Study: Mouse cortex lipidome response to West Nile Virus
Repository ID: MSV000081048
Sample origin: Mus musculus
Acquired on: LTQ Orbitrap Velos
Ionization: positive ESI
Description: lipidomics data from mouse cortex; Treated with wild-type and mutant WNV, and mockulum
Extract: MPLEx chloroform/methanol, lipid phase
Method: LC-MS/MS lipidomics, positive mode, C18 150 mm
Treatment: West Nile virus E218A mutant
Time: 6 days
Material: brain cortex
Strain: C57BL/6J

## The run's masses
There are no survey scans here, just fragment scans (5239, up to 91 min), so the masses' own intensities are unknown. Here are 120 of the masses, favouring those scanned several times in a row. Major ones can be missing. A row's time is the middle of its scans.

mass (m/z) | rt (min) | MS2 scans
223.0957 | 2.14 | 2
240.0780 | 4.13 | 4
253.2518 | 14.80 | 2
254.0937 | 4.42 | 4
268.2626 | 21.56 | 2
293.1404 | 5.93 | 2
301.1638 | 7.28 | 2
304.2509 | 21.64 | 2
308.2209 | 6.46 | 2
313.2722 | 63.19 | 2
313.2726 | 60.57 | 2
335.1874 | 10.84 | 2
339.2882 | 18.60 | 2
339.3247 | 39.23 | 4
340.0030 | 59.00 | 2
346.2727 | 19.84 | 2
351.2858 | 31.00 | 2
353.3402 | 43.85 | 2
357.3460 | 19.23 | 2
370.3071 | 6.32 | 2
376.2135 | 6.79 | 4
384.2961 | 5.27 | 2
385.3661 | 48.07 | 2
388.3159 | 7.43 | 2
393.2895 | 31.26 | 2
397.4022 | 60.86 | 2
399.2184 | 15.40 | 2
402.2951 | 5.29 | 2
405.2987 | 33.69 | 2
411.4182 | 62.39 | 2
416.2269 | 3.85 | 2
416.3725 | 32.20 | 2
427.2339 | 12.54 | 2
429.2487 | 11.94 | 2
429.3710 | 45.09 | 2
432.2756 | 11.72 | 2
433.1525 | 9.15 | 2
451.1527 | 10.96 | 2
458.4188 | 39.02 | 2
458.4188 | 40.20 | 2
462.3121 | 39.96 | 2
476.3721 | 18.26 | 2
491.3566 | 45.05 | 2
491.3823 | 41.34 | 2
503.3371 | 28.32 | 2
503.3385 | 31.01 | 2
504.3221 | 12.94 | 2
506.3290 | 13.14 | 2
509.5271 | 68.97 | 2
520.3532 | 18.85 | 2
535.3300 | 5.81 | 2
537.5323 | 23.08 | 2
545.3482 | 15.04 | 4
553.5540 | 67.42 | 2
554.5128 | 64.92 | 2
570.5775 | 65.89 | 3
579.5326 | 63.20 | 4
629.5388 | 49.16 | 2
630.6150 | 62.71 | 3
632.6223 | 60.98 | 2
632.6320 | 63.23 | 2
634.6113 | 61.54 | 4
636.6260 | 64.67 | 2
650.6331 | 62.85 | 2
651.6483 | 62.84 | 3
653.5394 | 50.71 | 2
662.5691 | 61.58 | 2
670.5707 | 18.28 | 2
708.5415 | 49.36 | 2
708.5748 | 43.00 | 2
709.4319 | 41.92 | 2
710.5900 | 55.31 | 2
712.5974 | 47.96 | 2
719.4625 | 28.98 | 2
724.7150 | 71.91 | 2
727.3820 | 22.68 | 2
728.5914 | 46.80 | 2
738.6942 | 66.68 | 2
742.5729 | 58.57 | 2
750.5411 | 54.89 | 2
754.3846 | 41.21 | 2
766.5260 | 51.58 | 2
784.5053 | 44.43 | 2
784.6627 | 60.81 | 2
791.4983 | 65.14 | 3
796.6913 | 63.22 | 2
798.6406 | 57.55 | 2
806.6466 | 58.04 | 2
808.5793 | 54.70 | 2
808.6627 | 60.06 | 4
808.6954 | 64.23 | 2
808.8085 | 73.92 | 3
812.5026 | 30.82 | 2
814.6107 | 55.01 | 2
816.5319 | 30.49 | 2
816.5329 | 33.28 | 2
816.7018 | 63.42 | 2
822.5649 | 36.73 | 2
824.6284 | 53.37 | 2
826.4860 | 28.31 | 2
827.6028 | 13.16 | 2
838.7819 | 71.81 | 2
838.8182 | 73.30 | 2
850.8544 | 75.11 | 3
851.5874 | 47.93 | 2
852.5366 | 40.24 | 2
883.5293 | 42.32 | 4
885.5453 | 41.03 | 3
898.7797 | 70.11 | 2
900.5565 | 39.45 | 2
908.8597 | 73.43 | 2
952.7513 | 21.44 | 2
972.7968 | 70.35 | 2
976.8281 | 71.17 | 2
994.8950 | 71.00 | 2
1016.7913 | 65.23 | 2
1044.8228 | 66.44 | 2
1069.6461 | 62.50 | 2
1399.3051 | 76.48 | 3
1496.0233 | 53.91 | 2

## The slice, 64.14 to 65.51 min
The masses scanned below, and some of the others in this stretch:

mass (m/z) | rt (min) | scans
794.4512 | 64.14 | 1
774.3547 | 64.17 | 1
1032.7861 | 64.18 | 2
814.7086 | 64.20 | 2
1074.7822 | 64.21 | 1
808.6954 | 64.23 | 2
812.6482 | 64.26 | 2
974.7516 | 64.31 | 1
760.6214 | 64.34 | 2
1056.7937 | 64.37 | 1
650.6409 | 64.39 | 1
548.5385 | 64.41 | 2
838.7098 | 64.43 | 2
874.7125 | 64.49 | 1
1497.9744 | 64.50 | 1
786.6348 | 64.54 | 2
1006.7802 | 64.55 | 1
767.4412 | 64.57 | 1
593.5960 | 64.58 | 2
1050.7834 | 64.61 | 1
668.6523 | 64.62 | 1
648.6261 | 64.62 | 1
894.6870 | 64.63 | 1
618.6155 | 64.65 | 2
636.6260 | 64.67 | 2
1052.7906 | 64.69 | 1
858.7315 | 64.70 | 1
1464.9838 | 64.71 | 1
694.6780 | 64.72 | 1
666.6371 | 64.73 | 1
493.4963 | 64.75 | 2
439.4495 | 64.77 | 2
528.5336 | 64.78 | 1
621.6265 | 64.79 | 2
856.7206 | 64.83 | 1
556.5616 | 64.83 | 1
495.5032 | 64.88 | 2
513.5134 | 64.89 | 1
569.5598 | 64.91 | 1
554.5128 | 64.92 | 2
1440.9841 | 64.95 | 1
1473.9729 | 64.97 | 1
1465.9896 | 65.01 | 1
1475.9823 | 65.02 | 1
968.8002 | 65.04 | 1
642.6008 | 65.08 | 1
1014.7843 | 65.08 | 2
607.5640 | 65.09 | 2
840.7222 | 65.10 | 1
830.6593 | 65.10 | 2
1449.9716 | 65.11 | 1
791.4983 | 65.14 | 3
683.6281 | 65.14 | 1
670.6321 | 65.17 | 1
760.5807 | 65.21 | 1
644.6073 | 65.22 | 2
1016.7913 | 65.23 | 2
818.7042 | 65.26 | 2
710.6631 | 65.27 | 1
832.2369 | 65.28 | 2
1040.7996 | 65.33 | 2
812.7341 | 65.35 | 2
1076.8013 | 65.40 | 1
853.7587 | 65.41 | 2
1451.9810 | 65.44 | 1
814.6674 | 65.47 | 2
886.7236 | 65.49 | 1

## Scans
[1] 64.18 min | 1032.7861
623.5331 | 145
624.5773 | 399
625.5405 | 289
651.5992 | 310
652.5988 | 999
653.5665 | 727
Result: Tentative composition C61H109NO9P+. The selected precursor is its M+2 isotope peak. (p = 0.62)

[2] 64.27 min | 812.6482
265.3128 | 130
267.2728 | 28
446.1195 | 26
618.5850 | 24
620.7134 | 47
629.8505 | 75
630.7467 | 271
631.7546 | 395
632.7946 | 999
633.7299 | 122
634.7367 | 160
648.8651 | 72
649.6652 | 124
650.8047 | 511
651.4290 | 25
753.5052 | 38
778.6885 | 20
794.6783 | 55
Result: The ion is C47H91NO7P+. A better scan would help confirm this. Some main peaks are unassigned, so the spectrum may be mixed.

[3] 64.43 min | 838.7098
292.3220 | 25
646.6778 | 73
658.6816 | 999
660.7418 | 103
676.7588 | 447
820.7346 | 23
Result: The ion is C50H96NO8+. A better scan would help confirm this.

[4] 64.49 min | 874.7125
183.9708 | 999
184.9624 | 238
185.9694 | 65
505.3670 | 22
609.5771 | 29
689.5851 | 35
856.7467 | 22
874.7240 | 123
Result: Tentative composition C50H99NO8P+. The selected precursor is its M+2 isotope peak.

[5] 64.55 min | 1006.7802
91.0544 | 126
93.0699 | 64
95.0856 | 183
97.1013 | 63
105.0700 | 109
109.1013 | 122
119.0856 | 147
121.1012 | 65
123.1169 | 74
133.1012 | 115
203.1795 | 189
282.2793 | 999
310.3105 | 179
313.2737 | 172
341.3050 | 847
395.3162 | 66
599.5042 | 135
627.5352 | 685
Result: Tentative composition C59H109NO9P+. (p = 0.68).
Peak formulas, by exact mass:
91.0544 C7H7+
93.0699 C7H9+
95.0856 C7H11+
97.1013 C7H13+
105.0700 C8H9+
109.1013 C8H13+
119.0856 C9H11+
121.1012 C9H13+
123.1169 C9H15+
133.1012 C10H13+
203.1795 C15H23+
282.2793 C18H36NO+
310.3105 C20H40NO+
313.2737 C19H37O3+
341.3050 C21H41O3+
395.3162 C24H43O4+
599.5042 C39H67O4+
627.5352 C41H71O4+
Possible structures for C59H108NO9P [M+H]+ (probability):
CCCCCC=CCC=CCC=CCC=CCCCC(=O)OC(COC(=O)CCCCCCCCCCCCCCCCC)COP(=O)(O)OCCNC(=O)CCCCCCCCCCCCCCC 0.25
CCCCCC=CCC=CCC=CCC=CCCCC(=O)OCC(COP(=O)(O)OCCNC(=O)CCCCCCCCCCCCCCC)OC(=O)CCCCCCCCCCCCCCCCC 0.20
something else 0.55

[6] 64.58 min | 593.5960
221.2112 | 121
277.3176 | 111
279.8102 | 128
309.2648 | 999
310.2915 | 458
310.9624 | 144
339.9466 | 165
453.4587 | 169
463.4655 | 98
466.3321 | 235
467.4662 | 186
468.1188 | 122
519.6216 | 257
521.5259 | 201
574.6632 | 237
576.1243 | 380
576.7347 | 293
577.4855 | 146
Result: Tentative composition C38H77N2O2+.

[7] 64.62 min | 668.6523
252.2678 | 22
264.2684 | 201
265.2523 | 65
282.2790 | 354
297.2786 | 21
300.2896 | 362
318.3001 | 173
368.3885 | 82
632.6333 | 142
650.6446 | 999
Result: Likely the lipid Cer 42:0;O3 (C42H85NO4, [M+H]+). (p = 0.72).
Peak formulas, by exact mass:
264.2684 C18H34N+
265.2523 C18H33O+
282.2790 C18H36NO+
300.2896 C18H38NO2+
318.3001 C18H40NO3+
368.3885 C24H50NO+
632.6333 C42H82NO2+
650.6446 C42H84NO3+

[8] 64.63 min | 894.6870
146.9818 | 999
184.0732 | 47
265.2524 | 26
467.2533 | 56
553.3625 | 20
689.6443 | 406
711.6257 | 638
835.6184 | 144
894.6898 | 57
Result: Likely the lipid PC 42:1 (C50H98NO8P, [M+Na]+). Another ion of the same compound would help confirm this. (p = 0.73).
Peak formulas, by exact mass:
146.9818 C2H5NaO4P+
835.6184 C47H89NaO8P+
894.6898 C50H98NNaO8P+ precursor

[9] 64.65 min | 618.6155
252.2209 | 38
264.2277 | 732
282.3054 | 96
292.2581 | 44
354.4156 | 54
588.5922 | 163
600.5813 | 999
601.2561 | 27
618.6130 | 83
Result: Tentatively the lipid Cer 41:1;O2 (C41H81NO3, [M+H-H2O]+). A better scan would help confirm this. (p = 0.60).
Peak formulas, by exact mass:
600.5813 C41H76O2+•
618.6130 C41H80NO2+ precursor

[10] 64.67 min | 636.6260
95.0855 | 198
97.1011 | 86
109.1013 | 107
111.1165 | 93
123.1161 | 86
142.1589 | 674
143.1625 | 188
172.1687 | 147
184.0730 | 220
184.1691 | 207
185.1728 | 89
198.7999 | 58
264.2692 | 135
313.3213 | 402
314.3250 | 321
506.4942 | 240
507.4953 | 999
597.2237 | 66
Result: Tentative composition C41H82NO3+. Some main peaks are unassigned, so the spectrum may be mixed.

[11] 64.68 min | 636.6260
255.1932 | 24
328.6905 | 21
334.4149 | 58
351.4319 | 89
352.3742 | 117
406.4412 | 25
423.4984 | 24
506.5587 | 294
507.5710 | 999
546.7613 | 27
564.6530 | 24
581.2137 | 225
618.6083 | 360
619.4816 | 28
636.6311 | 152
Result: Tentative composition C41H82NO3+.

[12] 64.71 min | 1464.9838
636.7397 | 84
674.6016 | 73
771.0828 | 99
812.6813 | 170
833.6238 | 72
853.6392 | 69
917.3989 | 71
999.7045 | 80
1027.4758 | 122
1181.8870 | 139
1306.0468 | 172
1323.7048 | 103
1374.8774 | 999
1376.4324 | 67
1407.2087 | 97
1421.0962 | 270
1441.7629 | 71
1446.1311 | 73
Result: Tentative composition C81H144NO17P2+. Some main peaks are unassigned, so the spectrum may be mixed.

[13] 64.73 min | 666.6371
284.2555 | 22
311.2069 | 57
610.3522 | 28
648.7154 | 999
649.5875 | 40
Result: Tentative composition C42H84NO4+. Some main peaks are unassigned, so the spectrum may be mixed.

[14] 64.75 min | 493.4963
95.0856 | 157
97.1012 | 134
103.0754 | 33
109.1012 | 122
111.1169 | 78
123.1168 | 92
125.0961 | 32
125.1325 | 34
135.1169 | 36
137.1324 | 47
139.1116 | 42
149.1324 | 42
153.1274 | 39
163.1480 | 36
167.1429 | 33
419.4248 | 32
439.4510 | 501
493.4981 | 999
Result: Candidate ion formulas, none certain: C33H65O2+, score 0.90. Under C33H65O2+: assigned product ions: 439.4510 C29H59O2+, 419.4248 C29H55O+, 167.1429 C11H19O+, 163.1480 C12H19+, 153.1274 C10H17O+, 149.1324 C11H17+, 139.1116 C9H15O+, 137.1324 C10H17+, 135.1169 C10H15+, 125.1325 C9H17+, 125.0961 C8H13O+, 123.1168 C9H15+, 111.1169 C8H15+, 109.1012 C8H13+, 103.0754 C5H11O2+, 97.1012 C7H13+, 95.0856 C7H11+.

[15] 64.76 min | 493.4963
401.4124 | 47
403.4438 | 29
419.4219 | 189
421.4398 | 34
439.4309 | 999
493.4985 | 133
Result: Tentative composition C33H65O2+. Another ion of the same compound would help confirm this. Some main peaks are unassigned, so the spectrum may be mixed.

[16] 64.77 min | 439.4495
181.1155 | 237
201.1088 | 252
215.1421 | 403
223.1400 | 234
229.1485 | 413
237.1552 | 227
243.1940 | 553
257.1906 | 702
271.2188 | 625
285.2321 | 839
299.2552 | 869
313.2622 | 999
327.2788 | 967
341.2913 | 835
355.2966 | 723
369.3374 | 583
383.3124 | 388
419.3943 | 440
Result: The ion is C29H59O2+. A better scan would help confirm this. Some main peaks are unassigned, so the spectrum may be mixed.

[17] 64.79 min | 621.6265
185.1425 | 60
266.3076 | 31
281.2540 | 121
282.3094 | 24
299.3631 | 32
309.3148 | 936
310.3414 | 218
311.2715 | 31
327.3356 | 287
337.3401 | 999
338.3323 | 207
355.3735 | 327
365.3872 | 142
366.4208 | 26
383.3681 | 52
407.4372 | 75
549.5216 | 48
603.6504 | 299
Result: The ion is C40H81N2O2+. A better scan would help confirm this. Some main peaks are unassigned, so the spectrum may be mixed.

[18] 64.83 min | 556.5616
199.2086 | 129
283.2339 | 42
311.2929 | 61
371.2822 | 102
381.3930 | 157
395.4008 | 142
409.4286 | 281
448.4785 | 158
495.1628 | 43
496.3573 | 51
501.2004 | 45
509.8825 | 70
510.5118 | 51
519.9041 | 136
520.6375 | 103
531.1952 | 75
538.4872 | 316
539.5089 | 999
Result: Tentative composition C35H74NO3+. A better scan would help confirm this. Some main peaks are unassigned, so the spectrum may be mixed.

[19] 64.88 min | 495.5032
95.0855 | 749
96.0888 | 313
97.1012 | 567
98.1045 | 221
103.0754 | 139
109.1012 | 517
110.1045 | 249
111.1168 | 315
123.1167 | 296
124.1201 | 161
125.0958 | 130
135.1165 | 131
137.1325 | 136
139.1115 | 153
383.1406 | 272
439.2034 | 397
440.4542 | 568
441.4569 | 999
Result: Small ions: 139.1115 C9H15O+, 137.1325 C10H17+, 135.1165 C10H15+, 123.1167 C9H15+, 111.1168 C8H15+, 109.1012 C8H13+, 103.0754 C5H11O2+, 97.1012 C7H13+, 95.0855 C7H11+.

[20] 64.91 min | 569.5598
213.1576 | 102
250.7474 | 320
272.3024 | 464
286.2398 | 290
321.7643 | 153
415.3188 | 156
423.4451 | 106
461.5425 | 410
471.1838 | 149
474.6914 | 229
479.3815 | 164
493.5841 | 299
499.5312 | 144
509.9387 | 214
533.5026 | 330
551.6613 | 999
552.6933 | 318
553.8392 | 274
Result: Reads as inorganic or metal-containing ion. (p = 0.65)

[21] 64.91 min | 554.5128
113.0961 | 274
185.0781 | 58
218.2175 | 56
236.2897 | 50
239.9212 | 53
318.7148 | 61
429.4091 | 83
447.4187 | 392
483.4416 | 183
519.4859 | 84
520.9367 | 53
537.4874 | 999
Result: Tentative composition C34H68NO4+. A better scan would help confirm this. (p = 0.89).
Peak formulas, by exact mass:
113.0961 C7H13O+
483.4416 C30H59O4+
537.4874 C34H65O4+
Possible structures for C34H64O4 [M+NH4]+ (probability):
2-[(Z)-heptadec-10-enoyl]oxyheptadecanoic acid, CCCCCCC=CCCCCCCCCC(=O)OC(CCCCCCCCCCCCCCC)C(=O)O 0.06
2-[(Z)-tetradec-9-enoyl]oxyicosanoic acid, CCCCC=CCCCCCCCC(=O)OC(CCCCCCCCCCCCCCCCCC)C(=O)O 0.04
2-[(Z)-dodec-5-enoyl]oxydocosanoic acid, CCCCCCC=CCCCC(=O)OC(CCCCCCCCCCCCCCCCCCCC)C(=O)O 0.03
FAHFA 34:1, CCCCCCC=CCCCCCCCC(=O)OC(CCCCCCCCC)CCCCCCCC(=O)O 0.03
2-[(Z)-icos-11-enoyl]oxytetradecanoic acid, CCCCCCCCC=CCCCCCCCCCC(=O)OC(CCCCCCCCCCCC)C(=O)O 0.03
something else 0.81

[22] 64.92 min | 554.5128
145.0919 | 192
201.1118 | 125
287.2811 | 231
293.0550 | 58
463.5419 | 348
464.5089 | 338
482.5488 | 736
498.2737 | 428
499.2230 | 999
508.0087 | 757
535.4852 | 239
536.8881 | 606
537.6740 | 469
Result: Tentative composition C34H68NO4+. A better scan would help confirm this.

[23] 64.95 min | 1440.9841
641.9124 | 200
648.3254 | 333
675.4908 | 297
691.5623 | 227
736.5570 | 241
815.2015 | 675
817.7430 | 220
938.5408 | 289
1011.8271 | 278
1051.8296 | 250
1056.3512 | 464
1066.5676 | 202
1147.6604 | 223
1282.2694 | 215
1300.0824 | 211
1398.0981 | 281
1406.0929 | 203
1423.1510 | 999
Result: Tentative composition C79H144NO17P2+. Some main peaks are unassigned, so the spectrum may be mixed.

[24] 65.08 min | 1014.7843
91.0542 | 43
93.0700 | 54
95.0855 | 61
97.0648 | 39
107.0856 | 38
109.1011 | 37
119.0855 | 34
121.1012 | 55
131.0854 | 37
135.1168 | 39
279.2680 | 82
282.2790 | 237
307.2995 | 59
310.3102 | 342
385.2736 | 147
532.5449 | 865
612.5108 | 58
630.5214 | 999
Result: Small ions: 121.1012 C9H13+, 95.0855 C7H11+, 93.0700 C7H9+.

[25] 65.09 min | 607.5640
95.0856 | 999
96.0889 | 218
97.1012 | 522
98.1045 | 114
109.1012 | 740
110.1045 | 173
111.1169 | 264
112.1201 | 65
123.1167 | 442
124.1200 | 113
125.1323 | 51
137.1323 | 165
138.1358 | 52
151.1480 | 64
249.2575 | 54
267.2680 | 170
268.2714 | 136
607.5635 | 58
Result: The ion is C39H75O4+. (p = 1.00). Likely class: Glycerolipids.
Peak formulas, by exact mass:
95.0856 C7H11+
97.1012 C7H13+
109.1012 C8H13+
111.1169 C8H15+
123.1167 C9H15+
125.1323 C9H17+
137.1323 C10H17+
151.1480 C11H19+
249.2575 C18H33+
267.2680 C18H35O+
607.5635 C39H75O4+ precursor

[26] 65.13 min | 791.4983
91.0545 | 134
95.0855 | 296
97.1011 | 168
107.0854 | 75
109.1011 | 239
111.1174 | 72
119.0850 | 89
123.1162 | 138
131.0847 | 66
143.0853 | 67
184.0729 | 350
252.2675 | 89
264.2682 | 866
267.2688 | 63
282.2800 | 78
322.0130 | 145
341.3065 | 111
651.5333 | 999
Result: Small ions: 143.0853 C11H11+, 131.0847 C10H11+, 123.1162 C9H15+, 119.0850 C9H11+, 111.1174 C8H15+, 109.1011 C8H13+, 107.0854 C8H11+, 97.1011 C7H13+, 95.0855 C7H11+, 91.0545 C7H7+.

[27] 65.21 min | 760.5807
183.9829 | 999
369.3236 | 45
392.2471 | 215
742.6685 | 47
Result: Tentative composition C42H83NO8P+. A better scan would help confirm this. Some main peaks are unassigned, so the spectrum may be mixed.

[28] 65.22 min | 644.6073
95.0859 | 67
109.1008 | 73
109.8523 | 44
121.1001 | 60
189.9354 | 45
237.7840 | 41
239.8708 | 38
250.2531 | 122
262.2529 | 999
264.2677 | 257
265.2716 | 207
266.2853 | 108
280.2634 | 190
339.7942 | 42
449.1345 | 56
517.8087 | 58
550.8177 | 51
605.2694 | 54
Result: Candidate ion formulas, none certain: C41H78N3O2+, score 0.22. Small ions: 109.1008 C8H13+, 95.0859 C7H11+.

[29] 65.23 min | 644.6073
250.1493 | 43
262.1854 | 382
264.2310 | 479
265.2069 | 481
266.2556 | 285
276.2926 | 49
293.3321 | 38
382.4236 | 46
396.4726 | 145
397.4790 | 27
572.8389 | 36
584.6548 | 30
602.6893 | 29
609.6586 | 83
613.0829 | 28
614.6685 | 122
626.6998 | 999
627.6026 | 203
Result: Tentative composition C39H80NO5+. The selected precursor is its M+2 isotope peak.

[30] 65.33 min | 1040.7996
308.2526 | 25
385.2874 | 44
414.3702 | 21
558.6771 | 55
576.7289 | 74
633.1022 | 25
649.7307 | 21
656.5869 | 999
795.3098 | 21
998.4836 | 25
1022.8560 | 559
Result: Tentative composition C63H111NO8P+. Another ion of the same compound would help confirm this. (p = 0.58)

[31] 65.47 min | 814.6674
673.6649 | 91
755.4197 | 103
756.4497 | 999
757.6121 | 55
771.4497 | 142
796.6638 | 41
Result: Tentative composition C54H88NO4+. A better scan would help confirm this. Some main peaks are unassigned, so the spectrum may be mixed.

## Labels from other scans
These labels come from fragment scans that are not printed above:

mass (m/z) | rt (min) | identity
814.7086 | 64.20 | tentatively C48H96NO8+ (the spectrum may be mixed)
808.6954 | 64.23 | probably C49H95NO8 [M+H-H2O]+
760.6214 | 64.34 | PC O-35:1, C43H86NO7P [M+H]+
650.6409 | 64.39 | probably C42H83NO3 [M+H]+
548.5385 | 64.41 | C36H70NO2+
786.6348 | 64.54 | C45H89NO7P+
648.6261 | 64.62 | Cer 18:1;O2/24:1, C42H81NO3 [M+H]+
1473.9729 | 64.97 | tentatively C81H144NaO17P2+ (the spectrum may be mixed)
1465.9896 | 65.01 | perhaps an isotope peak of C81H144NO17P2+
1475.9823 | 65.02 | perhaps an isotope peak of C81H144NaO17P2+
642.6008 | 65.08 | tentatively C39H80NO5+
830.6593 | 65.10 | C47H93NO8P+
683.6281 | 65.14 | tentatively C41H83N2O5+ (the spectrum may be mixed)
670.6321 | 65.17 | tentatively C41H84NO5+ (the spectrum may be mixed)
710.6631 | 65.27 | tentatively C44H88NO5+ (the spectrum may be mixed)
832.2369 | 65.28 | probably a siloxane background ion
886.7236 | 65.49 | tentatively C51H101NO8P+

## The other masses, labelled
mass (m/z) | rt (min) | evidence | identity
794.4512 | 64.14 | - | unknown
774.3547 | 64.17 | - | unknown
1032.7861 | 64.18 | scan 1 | perhaps an isotope peak of C61H109NO9P+
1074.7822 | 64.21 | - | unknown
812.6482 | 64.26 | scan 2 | probably C47H91NO7P+ (the spectrum may be mixed)
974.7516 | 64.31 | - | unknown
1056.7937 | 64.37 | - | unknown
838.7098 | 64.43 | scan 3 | probably C50H96NO8+
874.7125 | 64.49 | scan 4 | perhaps an isotope peak of C50H99NO8P+
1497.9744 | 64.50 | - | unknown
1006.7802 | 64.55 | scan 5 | tentatively C59H109NO9P+
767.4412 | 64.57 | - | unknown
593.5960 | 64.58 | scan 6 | tentatively C38H77N2O2+
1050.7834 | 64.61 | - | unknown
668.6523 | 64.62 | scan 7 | likely Cer 42:0;O3, C42H85NO4 [M+H]+
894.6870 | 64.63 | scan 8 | likely PC 42:1, C50H98NO8P [M+Na]+
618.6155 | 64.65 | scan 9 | tentatively Cer 41:1;O2, C41H81NO3 [M+H-H2O]+
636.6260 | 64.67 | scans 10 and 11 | tentatively C41H82NO3+ (the spectrum may be mixed)
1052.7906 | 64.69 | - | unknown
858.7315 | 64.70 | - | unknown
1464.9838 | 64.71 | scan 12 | tentatively C81H144NO17P2+ (the spectrum may be mixed)
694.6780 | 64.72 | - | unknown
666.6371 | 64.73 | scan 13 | tentatively C42H84NO4+ (the spectrum may be mixed)
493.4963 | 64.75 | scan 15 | tentatively C33H65O2+ (the spectrum may be mixed)
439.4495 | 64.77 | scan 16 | probably C29H59O2+ (the spectrum may be mixed)
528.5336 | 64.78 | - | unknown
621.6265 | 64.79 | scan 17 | probably C40H81N2O2+ (the spectrum may be mixed)
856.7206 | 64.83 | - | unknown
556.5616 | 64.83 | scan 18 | tentatively C35H74NO3+ (the spectrum may be mixed)
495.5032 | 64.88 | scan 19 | unknown
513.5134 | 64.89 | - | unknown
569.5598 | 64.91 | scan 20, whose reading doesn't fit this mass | unknown
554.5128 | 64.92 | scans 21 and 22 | tentatively C34H68NO4+
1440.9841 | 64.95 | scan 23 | tentatively C79H144NO17P2+ (the spectrum may be mixed)
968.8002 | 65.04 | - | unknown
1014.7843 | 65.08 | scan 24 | unknown
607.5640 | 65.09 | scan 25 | C39H75O4+
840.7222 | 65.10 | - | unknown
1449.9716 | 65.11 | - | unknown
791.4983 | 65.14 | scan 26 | unknown
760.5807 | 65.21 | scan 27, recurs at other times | tentatively C42H83NO8P+ (the spectrum may be mixed) (perhaps background, or a peak's tail)
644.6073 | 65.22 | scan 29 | perhaps an isotope peak of C39H80NO5+
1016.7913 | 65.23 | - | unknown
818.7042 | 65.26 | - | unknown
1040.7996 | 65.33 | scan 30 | tentatively C63H111NO8P+
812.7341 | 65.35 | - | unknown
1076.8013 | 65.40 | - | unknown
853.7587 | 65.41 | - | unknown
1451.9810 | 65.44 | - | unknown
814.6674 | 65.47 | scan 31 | tentatively C54H88NO4+ (the spectrum may be mixed)